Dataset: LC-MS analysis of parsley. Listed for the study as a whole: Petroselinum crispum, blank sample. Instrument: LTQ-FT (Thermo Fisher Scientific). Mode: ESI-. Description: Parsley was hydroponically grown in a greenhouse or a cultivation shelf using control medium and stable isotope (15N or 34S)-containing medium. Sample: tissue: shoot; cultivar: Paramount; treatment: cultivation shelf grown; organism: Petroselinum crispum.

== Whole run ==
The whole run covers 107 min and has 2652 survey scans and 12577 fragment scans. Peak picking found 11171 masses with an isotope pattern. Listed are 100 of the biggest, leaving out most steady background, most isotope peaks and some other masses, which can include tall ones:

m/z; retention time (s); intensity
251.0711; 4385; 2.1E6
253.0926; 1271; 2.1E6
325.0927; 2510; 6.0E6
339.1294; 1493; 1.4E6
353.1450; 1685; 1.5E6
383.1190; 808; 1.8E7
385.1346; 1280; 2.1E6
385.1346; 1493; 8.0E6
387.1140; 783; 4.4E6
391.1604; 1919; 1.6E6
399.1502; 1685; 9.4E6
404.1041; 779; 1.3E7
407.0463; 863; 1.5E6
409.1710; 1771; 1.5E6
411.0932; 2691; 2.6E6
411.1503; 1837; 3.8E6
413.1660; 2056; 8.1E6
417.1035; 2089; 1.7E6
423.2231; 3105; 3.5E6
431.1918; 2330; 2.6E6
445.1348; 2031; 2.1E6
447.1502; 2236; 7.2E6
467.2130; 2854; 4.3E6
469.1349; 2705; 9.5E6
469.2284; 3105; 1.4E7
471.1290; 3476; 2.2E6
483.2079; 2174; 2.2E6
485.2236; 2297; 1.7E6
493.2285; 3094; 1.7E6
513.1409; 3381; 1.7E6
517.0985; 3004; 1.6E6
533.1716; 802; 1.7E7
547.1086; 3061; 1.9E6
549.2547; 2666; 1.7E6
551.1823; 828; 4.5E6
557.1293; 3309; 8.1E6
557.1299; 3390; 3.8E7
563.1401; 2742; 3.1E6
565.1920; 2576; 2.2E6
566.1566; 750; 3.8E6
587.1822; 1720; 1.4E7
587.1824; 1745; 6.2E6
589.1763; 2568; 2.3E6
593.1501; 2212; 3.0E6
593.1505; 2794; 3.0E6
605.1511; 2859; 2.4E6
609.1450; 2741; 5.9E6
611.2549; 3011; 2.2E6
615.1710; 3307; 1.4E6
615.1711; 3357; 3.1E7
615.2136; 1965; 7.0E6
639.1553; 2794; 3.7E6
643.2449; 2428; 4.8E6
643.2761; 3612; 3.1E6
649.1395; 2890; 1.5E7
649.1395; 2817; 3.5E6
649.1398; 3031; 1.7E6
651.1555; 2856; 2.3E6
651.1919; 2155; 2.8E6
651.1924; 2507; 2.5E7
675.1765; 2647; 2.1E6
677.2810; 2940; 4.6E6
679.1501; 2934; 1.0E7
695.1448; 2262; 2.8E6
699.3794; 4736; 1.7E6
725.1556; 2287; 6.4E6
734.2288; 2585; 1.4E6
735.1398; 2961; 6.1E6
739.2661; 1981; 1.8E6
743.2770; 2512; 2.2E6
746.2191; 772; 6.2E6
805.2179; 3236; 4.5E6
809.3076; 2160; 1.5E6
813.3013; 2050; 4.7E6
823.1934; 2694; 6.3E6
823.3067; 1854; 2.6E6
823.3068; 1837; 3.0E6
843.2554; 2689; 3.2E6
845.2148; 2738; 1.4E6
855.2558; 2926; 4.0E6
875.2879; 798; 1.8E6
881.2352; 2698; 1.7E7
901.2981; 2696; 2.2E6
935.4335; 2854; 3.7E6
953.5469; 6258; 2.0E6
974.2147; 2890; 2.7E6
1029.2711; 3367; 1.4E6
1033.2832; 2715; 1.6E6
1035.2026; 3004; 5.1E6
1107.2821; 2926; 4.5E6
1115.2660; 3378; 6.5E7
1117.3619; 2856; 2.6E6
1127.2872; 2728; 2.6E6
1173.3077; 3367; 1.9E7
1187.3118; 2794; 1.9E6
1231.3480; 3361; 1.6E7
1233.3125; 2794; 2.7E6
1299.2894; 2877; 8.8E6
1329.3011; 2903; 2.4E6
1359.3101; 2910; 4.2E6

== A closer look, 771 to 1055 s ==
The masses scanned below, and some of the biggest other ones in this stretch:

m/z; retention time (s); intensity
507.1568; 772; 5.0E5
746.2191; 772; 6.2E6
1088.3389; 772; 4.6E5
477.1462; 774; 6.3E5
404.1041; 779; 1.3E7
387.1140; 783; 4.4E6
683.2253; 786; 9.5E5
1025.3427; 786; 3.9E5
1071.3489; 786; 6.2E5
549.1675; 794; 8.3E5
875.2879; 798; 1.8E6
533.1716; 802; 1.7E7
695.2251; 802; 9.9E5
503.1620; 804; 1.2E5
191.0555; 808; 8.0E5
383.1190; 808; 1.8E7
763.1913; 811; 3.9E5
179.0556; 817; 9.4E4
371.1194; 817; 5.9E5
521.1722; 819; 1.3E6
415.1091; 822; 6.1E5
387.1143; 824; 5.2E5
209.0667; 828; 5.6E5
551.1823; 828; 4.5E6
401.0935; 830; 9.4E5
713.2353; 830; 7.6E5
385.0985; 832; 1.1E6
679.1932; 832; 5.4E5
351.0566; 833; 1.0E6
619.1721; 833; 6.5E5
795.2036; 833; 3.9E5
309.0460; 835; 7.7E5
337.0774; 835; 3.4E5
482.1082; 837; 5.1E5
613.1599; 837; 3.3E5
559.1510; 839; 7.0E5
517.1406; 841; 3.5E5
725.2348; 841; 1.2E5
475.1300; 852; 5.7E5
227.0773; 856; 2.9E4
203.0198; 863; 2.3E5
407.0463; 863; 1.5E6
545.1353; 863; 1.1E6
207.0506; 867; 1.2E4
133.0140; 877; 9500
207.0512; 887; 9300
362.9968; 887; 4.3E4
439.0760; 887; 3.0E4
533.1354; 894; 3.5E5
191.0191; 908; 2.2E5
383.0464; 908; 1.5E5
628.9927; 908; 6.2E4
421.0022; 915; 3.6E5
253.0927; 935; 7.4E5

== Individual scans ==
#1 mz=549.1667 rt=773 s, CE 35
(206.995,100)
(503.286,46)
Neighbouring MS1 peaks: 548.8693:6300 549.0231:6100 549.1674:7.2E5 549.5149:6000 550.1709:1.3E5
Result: Tentative composition C19H33O18-. A better scan would help confirm this.

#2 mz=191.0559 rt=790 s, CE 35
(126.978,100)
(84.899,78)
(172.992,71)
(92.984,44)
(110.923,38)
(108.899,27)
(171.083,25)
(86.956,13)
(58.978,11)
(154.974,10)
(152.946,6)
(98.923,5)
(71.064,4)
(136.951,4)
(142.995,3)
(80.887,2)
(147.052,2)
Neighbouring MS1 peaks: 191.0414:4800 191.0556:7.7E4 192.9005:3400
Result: Tentative composition C7H11O6-. Much of the strong signal is not assigned to this ion.

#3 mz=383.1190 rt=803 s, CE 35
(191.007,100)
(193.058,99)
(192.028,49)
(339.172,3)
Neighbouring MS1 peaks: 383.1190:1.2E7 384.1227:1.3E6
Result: Tentative composition C14H23O12-. Another ion of the same compound would help confirm this.

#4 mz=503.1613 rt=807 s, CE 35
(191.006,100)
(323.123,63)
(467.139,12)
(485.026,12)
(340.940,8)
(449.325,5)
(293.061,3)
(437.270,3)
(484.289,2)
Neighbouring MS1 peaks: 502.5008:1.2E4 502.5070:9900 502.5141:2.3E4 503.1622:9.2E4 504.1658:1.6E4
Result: Candidate ion formulas, none certain: C29H25F2N2O2S-, score 0.43. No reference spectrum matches.

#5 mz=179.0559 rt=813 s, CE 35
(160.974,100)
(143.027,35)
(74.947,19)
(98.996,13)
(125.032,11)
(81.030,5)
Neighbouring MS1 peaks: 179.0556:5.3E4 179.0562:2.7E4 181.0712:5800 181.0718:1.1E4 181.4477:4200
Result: Tentative composition C6H11O6-. Much of the strong signal is not assigned to this ion.

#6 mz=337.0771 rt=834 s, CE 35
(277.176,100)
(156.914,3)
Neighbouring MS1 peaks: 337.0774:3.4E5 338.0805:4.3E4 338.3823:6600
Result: Ion formula C12H17O11-; adduct and structure open. A better scan would help confirm this. Much of the strong signal is not assigned to this ion.

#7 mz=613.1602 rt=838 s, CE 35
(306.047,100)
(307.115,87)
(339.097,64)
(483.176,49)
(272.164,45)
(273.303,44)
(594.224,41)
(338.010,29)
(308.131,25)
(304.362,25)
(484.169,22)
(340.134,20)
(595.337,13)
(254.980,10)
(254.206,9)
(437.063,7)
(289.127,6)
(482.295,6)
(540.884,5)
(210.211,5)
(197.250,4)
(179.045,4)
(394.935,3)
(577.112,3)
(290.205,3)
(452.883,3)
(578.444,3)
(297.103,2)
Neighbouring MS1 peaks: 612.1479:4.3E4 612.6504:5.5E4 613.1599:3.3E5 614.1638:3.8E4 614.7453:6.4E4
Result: No confident formula. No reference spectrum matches.

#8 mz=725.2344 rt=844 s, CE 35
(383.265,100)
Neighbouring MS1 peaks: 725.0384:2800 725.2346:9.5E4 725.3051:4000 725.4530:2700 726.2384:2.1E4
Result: Tentative composition C26H45O23-. Confidence 0.68.
Peak formulas, by exact mass:
383.265 C18H39O8-

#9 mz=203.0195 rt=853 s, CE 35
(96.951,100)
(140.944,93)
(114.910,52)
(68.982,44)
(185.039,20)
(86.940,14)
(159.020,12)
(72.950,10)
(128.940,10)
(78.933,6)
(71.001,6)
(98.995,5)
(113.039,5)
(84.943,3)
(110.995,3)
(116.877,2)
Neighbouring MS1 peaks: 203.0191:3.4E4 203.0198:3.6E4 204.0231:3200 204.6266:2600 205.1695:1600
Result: Likely inorganic or metal-containing ion. Confidence 0.65. The spectrum may be mixed.

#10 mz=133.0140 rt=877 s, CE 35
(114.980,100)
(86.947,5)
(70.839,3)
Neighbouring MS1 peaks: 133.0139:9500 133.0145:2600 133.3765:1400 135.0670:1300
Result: Tentative composition C4H5O5-. Much of the strong signal is not assigned to this ion.

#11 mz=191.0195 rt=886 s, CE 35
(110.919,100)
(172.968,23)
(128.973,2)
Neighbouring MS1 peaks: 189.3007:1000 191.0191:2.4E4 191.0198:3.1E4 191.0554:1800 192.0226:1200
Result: Likely inorganic or metal-containing ion. A better scan would help confirm this. Confidence 0.78.

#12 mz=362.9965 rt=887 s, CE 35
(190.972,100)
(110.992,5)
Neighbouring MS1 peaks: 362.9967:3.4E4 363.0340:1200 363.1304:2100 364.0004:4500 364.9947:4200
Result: Likely inorganic or metal-containing ion. Confidence 0.65.

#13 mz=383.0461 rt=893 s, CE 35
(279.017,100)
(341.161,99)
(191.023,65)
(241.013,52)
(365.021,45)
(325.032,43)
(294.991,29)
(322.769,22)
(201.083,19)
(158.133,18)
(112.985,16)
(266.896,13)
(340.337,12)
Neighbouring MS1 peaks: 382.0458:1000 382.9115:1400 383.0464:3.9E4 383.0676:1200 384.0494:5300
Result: Tentative composition C12H15O14-. Another ion of the same compound would help confirm this. Much of the strong signal is not assigned to this ion.

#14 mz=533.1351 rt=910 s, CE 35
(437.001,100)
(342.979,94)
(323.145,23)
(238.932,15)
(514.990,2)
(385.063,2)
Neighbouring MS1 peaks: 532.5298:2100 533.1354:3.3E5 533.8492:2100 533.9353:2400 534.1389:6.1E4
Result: Tentative composition C18H29O18-. A better scan would help confirm this. Much of the strong signal is not assigned to this ion.

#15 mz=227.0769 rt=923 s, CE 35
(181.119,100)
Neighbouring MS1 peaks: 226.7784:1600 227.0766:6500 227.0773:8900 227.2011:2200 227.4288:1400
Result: Tentative composition C7H15O8-. A better scan would help confirm this. Much of the strong signal is not assigned to this ion. The spectrum may be mixed.

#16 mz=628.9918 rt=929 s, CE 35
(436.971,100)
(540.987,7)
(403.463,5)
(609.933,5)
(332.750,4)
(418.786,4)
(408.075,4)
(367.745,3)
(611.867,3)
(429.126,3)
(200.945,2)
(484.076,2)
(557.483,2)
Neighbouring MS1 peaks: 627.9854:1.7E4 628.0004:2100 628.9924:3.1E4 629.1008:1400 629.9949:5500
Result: Likely inorganic or metal-containing ion. Confidence 0.65.

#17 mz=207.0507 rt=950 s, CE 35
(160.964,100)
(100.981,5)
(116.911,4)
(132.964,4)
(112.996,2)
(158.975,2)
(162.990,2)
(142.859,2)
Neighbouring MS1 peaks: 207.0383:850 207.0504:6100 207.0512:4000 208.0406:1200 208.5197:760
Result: Tentative composition C7H11O7-. A better scan would help confirm this. Much of the strong signal is not assigned to this ion.

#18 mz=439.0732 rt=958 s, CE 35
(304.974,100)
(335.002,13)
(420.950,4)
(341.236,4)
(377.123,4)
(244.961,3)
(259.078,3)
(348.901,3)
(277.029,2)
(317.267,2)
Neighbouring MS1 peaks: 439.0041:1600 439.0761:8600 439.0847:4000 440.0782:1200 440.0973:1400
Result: Candidate ion formulas, none certain: C19H20ClN2O6S-, score 0.23. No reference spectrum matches.

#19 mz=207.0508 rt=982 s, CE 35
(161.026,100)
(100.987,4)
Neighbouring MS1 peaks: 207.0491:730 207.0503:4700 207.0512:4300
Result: Tentative composition C7H11O7-. Much of the strong signal is not assigned to this ion. The spectrum may be mixed.

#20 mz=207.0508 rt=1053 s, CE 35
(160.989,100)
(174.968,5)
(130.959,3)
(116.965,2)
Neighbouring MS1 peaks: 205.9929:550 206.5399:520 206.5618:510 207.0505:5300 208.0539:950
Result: Tentative composition C7H11O7-. Much of the strong signal is not assigned to this ion.

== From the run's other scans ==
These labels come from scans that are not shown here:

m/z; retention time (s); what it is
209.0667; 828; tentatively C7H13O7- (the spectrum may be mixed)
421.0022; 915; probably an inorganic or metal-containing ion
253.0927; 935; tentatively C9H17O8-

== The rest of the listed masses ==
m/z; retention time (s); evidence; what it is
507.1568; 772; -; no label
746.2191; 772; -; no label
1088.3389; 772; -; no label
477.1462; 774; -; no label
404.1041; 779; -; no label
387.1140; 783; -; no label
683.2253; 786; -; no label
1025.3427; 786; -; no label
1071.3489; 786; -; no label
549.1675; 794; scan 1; tentatively C19H33O18-
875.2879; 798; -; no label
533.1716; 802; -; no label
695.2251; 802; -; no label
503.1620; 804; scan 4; no label
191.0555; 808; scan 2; tentatively C7H11O6- (the spectrum may be mixed)
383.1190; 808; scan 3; tentatively C14H23O12-
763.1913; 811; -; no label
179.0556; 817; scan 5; tentatively C6H11O6- (the spectrum may be mixed)
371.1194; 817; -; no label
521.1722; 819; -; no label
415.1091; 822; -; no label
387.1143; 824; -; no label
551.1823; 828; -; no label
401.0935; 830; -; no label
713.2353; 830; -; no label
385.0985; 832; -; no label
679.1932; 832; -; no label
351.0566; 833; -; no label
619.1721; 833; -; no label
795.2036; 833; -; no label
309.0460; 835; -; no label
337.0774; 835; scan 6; probably C12H17O11- (the spectrum may be mixed)
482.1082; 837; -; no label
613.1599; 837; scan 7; no label
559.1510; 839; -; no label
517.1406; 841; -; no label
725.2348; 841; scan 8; tentatively C26H45O23-
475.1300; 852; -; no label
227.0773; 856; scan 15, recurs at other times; tentatively C7H15O8- (the spectrum may be mixed) (perhaps background, or a peak's tail)
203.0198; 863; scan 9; probably an inorganic or metal-containing ion
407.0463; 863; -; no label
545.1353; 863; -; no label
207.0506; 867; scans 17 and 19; tentatively C7H11O7- (the spectrum may be mixed)
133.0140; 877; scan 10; tentatively C4H5O5- (the spectrum may be mixed)
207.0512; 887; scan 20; tentatively C7H11O7- (the spectrum may be mixed)
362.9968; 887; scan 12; probably an inorganic or metal-containing ion
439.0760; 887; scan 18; no label
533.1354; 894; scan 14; tentatively C18H29O18- (the spectrum may be mixed)
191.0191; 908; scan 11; probably an inorganic or metal-containing ion
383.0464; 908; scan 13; tentatively C12H15O14- (the spectrum may be mixed)
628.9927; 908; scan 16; probably an inorganic or metal-containing ion